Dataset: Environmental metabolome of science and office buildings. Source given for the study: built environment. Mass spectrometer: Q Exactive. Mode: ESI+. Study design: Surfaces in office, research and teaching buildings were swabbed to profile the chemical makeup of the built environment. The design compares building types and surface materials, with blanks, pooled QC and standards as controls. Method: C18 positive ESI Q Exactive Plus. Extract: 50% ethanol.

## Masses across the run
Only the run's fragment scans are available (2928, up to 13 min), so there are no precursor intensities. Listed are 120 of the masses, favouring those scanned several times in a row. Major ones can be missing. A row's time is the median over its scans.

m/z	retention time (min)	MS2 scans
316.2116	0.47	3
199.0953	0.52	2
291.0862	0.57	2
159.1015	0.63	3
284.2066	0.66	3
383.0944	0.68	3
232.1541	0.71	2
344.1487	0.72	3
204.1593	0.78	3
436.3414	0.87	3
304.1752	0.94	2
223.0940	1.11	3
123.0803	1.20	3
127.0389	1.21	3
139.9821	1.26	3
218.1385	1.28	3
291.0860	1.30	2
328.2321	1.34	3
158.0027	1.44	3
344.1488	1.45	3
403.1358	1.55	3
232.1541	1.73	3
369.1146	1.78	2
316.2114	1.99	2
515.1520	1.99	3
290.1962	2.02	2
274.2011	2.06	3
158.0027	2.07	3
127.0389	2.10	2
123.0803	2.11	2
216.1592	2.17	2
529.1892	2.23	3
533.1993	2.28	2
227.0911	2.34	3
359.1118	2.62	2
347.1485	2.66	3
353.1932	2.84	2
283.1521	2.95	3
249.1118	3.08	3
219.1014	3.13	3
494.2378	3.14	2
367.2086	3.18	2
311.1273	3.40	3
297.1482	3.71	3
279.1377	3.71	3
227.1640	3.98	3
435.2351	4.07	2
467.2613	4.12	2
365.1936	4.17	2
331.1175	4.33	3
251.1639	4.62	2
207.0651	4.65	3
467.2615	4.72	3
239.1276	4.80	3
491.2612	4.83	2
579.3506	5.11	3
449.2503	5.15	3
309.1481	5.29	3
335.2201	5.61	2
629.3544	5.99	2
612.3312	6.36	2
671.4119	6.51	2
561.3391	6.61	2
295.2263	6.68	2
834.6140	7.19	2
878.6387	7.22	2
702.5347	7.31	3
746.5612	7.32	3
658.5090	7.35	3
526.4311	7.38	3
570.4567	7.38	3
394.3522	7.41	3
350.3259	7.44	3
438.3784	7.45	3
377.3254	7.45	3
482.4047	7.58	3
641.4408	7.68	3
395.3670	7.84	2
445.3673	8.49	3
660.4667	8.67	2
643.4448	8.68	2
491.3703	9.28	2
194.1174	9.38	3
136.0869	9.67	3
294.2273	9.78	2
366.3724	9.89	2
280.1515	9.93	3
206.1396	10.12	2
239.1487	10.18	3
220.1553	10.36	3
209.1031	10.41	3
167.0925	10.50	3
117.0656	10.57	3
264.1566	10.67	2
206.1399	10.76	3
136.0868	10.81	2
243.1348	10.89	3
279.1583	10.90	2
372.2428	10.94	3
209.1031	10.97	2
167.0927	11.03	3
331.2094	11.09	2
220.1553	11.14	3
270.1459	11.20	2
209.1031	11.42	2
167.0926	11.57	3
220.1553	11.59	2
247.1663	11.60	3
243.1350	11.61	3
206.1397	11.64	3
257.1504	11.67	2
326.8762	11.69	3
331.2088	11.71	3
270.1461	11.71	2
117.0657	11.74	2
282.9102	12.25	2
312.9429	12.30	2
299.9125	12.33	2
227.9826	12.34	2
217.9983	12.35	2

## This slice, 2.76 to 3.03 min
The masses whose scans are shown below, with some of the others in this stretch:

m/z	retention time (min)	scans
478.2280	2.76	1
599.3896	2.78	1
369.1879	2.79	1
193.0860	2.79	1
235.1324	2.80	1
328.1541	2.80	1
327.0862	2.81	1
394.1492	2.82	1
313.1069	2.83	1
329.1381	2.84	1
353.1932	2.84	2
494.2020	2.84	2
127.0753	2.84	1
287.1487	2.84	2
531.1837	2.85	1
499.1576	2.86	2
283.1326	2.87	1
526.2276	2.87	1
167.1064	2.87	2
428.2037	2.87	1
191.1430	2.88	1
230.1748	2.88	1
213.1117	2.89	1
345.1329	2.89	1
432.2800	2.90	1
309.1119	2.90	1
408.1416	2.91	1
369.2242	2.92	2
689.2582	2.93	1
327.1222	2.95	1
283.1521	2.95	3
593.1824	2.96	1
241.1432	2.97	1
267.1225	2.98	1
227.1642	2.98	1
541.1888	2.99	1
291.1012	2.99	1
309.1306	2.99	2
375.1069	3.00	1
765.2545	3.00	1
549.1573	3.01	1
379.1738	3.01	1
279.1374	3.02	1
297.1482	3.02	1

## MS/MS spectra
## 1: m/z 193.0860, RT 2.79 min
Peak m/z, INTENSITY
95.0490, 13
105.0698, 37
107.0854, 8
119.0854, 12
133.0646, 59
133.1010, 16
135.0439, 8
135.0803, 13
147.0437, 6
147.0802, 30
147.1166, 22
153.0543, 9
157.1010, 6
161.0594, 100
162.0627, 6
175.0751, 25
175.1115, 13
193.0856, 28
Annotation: Peaks explained: 175.0751 C11H11O2+, 161.0594 C10H9O2+, 147.0802 C10H11O+, 133.0646 C9H9O+, 105.0698 C8H9+, 95.0490 C6H7O+. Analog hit: Vanylglycol | COc1cc(C(O)CO)ccc1O | [M+H-H2O]+ | delta +26.0157 | +C2H2. Ion formula C11H13O3+. Treat the relationship as a lead only.

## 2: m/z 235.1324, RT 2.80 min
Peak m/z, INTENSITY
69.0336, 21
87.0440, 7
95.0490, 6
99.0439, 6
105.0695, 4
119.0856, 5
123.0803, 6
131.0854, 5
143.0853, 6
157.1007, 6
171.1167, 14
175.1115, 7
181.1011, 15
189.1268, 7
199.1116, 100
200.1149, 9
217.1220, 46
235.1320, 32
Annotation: Fragment formulas: 217.1220 C14H17O2+, 199.1116 C14H15O+. Ion formula C14H19O3+; adduct and structure open. Confidence 1.00.

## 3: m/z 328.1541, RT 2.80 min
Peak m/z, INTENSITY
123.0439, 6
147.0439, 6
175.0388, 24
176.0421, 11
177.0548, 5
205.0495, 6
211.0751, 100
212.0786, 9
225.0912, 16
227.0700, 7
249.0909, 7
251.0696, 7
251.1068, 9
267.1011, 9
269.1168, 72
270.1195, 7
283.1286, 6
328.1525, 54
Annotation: Tentative formulas, best first: C19H22NO4+, score 0.77. The first would be C19H21NO4 as [M+H]+. Under C19H22NO4+: fragment formulas: 269.1168 C17H17O3+, 267.1011 C17H15O3+, 251.1068 C17H15O2+, 225.0912 C15H13O2+, 211.0751 C14H11O2+, 175.0388 C10H7O3+.

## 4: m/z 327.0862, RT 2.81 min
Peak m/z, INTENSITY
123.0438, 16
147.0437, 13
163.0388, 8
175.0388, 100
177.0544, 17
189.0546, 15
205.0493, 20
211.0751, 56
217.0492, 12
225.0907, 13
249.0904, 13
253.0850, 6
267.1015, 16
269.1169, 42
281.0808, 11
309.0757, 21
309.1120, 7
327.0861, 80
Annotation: Fragments: 309.0757 C18H13O5+, 211.0751 C14H11O2+, 205.0493 C11H9O4+, 177.0544 C10H9O3+, 175.0388 C10H7O3+, 123.0438 C7H7O2+. Ion formula C18H15O6+; adduct and structure open. Confidence 0.99.

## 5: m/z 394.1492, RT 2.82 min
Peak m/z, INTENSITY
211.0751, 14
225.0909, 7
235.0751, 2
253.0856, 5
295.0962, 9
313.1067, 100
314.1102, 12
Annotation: Fragment formulas: 313.1067 C18H17O5+, 211.0751 C14H11O2+. Ion C19H24NO8+, likely [M+NH4]+ of C19H20O8; structure open. Confidence 0.92.

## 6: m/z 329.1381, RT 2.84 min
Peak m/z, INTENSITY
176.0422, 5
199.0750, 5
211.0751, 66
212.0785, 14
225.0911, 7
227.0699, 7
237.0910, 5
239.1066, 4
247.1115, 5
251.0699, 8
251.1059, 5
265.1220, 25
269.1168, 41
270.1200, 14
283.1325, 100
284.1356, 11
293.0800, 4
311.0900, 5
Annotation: Fragments: 283.1325 C18H19O3+, 269.1168 C17H17O3+, 265.1220 C18H17O2+, 251.0699 C16H11O3+, 227.0699 C14H11O3+, 211.0751 C14H11O2+. Ion formula C19H21O5+; adduct and structure open. Confidence 1.00.

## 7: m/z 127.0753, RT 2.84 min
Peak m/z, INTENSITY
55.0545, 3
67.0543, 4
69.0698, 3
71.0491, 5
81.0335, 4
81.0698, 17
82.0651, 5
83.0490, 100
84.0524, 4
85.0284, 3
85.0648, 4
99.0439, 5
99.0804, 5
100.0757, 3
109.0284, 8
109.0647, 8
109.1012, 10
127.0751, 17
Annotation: Peaks explained: 109.0647 C7H9O+, 99.0804 C6H11O+, 99.0439 C5H7O2+, 83.0490 C5H7O+, 81.0698 C6H9+, 71.0491 C4H7O+. Ion formula C7H11O2+; adduct and structure open. Possibly formed in the source. Confidence 1.00.

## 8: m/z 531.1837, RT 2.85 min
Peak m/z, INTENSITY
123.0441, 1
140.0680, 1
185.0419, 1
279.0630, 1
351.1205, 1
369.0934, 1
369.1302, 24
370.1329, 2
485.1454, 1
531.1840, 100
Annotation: Assigned product ions: 369.1302 C19H22NaO6+, 279.0630 C15H12NaO4+. Ion C25H32NaO11+, likely [M+Na]+ of C25H32O11; structure open. Confidence 0.99.

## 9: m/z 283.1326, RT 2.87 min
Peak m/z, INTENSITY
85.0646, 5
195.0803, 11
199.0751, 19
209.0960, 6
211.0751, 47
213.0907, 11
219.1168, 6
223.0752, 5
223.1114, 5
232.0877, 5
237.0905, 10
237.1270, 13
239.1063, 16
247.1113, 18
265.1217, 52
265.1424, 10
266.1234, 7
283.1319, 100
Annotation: Fragments: 265.1217 C18H17O2+, 247.1113 C18H15O+, 239.1063 C16H15O2+, 237.1270 C17H17O+, 211.0751 C14H11O2+, 199.0751 C13H11O2+. Ion formula C18H19O3+; adduct and structure open. Confidence 1.00.

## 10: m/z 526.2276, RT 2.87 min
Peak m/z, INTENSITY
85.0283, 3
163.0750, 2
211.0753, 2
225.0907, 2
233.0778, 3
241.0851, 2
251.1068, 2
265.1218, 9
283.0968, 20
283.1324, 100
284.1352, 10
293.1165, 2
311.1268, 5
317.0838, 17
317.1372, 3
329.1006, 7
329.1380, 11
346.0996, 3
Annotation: Elutes with scan 8, and together they fit one molecule, C25H32O11, as [M+Na]+ there and [M+NH4]+ here. So this ion is probably C25H36NO11+.

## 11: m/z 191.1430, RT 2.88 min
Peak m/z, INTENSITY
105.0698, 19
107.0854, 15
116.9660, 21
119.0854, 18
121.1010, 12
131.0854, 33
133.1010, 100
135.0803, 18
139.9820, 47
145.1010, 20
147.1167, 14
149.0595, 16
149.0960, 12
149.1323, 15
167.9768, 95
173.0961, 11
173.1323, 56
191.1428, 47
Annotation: Peaks explained: 173.1323 C13H17+, 145.1010 C11H13+, 133.1010 C10H13+, 131.0854 C10H11+. Ion formula C13H19O+; adduct and structure open. Confidence 1.00.

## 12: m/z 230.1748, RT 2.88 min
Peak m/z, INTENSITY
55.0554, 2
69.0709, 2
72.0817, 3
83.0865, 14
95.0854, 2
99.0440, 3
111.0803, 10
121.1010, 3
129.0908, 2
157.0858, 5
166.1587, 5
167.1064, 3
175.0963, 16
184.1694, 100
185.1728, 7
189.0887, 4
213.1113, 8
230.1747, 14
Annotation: Peaks explained: 184.1694 C11H22NO+, 111.0803 C7H11O+. Ion C12H24NO3+, likely [M+H]+ of C12H23NO3; structure open. Confidence 0.98.

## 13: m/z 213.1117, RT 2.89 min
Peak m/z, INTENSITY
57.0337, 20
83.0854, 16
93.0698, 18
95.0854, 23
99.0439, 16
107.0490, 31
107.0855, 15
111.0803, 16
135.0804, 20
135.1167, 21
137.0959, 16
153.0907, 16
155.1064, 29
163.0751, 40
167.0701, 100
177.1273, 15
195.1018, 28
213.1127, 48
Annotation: Assigned product ions: 167.0701 C9H11O3+, 163.0751 C10H11O2+, 155.1064 C9H15O2+, 107.0490 C7H7O+. Ion formula C11H17O4+; adduct and structure open. Confidence 1.00.

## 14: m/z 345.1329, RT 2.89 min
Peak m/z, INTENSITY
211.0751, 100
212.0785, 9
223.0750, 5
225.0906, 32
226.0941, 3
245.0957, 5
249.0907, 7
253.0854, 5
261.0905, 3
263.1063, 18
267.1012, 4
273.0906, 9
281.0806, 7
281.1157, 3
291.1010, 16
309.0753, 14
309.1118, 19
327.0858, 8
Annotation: Fragments: 309.1118 C19H17O4+, 291.1010 C19H15O3+, 273.0906 C19H13O2+, 263.1063 C18H15O2+, 225.0906 C15H13O2+, 211.0751 C14H11O2+. Ion C19H21O6+, likely [M+H]+ of C19H20O6; structure open. Confidence 0.96.
Candidates for C19H20O6 [M+H]+, with the chance of each:
carpinontriol B, O=C1CCc2ccc(O)c(c2)-c2cc(ccc2O)CC(O)C(O)C1O (13%)
Carpinontriol A, O=C1CC(O)C(O)Cc2ccc(O)c(c2)-c2cc(ccc2O)CC1O (11%)
O=C1CC(O)Cc2ccc(O)c(c2)-c2cc(ccc2O)CC(O)C1O (4%)
other (72%)

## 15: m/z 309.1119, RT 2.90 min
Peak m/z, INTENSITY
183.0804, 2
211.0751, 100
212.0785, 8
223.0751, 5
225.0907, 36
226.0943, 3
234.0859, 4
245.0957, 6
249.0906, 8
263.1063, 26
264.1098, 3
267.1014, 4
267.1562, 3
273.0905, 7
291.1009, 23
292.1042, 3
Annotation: Elutes with scan 14, and the two masses fit one molecule, C19H20O6, as [M+H]+ there and [M+H-2H2O]+ here. The ion is then C19H17O4+.

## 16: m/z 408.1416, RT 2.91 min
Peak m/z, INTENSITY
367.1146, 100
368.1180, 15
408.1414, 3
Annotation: Tentative composition C21H23NNaO6+. Confidence 0.54.
Candidates for C21H23NO6 [M+Na]+, with the chance of each:
Gloriosine, COc1cc2c(c(OC)c1OC)-c1ccc(OC)c(=O)cc1C(NC=O)CC2 (11%)
other (89%)

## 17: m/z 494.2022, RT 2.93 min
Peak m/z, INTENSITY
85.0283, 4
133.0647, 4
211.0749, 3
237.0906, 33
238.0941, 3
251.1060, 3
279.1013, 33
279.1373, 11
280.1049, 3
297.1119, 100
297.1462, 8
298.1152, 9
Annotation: Assigned ions: 297.1119 C18H17O4+, 237.0906 C16H13O2+. Ion C24H32NO10+, likely [M+NH4]+ of C24H28O10; structure open. Confidence 0.98.

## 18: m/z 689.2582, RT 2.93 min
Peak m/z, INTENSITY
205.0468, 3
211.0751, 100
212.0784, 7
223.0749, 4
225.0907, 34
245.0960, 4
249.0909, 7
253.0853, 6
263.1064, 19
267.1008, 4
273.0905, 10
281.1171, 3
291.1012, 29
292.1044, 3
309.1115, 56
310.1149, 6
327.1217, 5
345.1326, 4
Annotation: Appears at about the same time as scan 14, and the two masses fit one molecule, C19H20O6, as [M+H]+ there and [2M+H]+ here. That would make the ion C38H41O12+.
Candidates for C19H20O6 [2M+H]+, with the chance of each:
carpinontriol B, O=C1CCc2ccc(O)c(c2)-c2cc(ccc2O)CC(O)C(O)C1O (27%)
Carpinontriol A, O=C1CC(O)C(O)Cc2ccc(O)c(c2)-c2cc(ccc2O)CC1O (15%)
O=C1CC(O)Cc2ccc(O)c(c2)-c2cc(ccc2O)CC(O)C1O (4%)
other (54%)

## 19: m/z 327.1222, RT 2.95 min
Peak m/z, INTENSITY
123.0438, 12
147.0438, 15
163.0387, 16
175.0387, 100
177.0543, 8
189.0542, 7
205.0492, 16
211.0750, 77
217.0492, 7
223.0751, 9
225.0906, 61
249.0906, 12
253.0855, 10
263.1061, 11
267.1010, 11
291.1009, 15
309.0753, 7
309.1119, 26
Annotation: Fragments: 225.0906 C15H13O2+, 211.0750 C14H11O2+, 175.0387 C10H7O3+. Ion formula C19H19O5+; adduct and structure open. Confidence 0.99.

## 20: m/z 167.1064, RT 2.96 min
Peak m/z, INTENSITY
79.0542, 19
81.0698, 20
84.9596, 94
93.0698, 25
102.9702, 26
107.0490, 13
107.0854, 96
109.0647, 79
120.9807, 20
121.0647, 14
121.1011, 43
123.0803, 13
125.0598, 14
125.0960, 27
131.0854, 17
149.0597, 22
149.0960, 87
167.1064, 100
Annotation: Ion formula C10H15O2+; adduct and structure open. Confidence 1.00.

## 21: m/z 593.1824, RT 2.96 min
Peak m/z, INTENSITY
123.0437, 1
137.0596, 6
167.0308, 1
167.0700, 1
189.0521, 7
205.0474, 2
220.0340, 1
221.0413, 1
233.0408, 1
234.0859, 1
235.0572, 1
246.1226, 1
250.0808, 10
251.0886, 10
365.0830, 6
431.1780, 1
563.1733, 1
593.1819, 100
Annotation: Fragments: 365.0830 C15H18NaO9+, 251.0886 C11H16NaO5+, 189.0521 C9H10NaO3+, 137.0596 C8H9O2+. Ion C26H34NaO14+, likely [M+Na]+ of C26H34O14; structure open. Confidence 0.99.
Candidates for C26H34O14 [M+Na]+, with the chance of each:
COc1cc(C(=O)OCC2OC(Oc3c(OC)cc(CC(O)CO)cc3OC)C(O)C(O)C2O)cc(OC)c1O (in silico) (16%)
other (84%)

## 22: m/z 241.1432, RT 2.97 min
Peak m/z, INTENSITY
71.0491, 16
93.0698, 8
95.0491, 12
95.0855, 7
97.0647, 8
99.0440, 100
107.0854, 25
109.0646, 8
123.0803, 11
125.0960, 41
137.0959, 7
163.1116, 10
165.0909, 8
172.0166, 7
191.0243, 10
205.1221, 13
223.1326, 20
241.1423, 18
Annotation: Fragments: 223.1326 C13H19O3+, 205.1221 C13H17O2+, 125.0960 C8H13O+, 107.0854 C8H11+, 99.0440 C5H7O2+, 71.0491 C4H7O+. Ion C13H21O4+, likely [M+H]+ of C13H20O4; structure open. Confidence 0.80.
Candidates for C13H20O4 [M+H]+, with the chance of each:
6,6-dimethylundecane-2,5,7,10-tetrone, CC(=O)CCC(=O)C(C)(C)C(=O)CCC(C)=O (in silico) (13%)
tridecane-2,5,9,12-tetrone, CC(=O)CCC(=O)CCCC(=O)CCC(C)=O (8%)
CC12CCC3(OO1)C(C)(C)CCC(=O)C3(C)O2 (3%)
other (76%)

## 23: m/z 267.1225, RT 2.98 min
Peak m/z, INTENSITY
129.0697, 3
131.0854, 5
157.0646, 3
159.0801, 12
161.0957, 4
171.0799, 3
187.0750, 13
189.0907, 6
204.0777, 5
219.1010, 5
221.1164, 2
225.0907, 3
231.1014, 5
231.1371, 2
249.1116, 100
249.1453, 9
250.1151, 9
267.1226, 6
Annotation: Peaks explained: 249.1116 C14H17O4+, 189.0907 C12H13O2+, 187.0750 C12H11O2+, 159.0801 C11H11O+. Ion C14H19O5+, likely [M+H]+ of C14H18O5; structure open. Confidence 0.95.

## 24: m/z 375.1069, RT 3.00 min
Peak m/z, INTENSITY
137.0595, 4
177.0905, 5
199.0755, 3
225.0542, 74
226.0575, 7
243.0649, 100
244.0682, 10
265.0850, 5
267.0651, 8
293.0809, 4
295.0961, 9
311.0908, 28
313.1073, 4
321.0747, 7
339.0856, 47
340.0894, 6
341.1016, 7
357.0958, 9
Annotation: Assigned ions: 339.0856 C19H15O6+, 243.0649 C14H11O4+, 225.0542 C14H9O3+. Ion formula C19H19O8+; adduct and structure open. Confidence 0.99.

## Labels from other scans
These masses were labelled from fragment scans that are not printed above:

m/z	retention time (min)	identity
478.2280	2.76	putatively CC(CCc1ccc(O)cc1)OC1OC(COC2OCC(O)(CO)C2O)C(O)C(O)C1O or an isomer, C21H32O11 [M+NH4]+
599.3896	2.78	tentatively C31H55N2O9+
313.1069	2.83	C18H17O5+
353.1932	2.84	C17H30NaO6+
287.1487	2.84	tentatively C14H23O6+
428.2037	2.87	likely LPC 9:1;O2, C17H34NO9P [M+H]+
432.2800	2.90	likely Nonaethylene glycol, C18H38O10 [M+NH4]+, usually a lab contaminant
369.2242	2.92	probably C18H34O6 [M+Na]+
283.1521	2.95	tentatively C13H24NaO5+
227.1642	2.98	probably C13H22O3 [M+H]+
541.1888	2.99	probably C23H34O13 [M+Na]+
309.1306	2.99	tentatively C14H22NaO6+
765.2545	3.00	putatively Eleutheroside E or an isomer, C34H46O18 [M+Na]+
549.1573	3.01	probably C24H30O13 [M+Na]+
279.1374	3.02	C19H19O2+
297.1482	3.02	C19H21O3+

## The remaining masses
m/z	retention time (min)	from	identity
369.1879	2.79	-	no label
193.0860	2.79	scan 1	C11H13O3+
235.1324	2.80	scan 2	C14H19O3+
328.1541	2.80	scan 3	no label
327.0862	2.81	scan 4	C18H15O6+
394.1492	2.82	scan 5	probably C19H20O8 [M+NH4]+
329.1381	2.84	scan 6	C19H21O5+
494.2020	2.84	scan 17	probably C24H28O10 [M+NH4]+
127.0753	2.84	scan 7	C7H11O2+
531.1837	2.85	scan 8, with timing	probably [M+Na]+ of the molecule that gives 526.2276 (C25H32O11)
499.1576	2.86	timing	probably [M+Na]+ of the molecule that gives 494.2020 (C24H28O10)
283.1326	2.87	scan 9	C18H19O3+
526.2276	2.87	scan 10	probably C25H32O11 [M+NH4]+
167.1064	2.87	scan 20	C10H15O2+
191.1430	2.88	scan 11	C13H19O+
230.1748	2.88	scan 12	probably C12H23NO3 [M+H]+
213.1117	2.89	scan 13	C11H17O4+
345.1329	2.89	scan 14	probably C19H20O6 [M+H]+
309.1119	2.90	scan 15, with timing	probably [M+H-2H2O]+ of the molecule that gives 345.1329 (C19H20O6)
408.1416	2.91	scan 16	tentatively C21H23NNaO6+
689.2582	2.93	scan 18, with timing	probably [2M+H]+ of the molecule that gives 345.1329 (C19H20O6)
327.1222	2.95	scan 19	C19H19O5+
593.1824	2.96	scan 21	probably C26H34O14 [M+Na]+
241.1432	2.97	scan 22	probably C13H20O4 [M+H]+
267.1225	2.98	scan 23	probably C14H18O5 [M+H]+
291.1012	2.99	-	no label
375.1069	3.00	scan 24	C19H19O8+
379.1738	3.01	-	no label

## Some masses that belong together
- At 2.84 min, 2 masses probably come from one molecule, C24H28O10: 494.2020 [M+NH4]+ and 499.1576 [M+Na]+.
- At 2.87 min, 2 masses probably come from one molecule, C25H32O11: 526.2276 [M+NH4]+ and 531.1837 [M+Na]+.
- At 2.89 min, 3 masses probably come from one molecule, C19H20O6: 345.1329 [M+H]+, 309.1119 [M+H-2H2O]+ and 689.2582 [2M+H]+.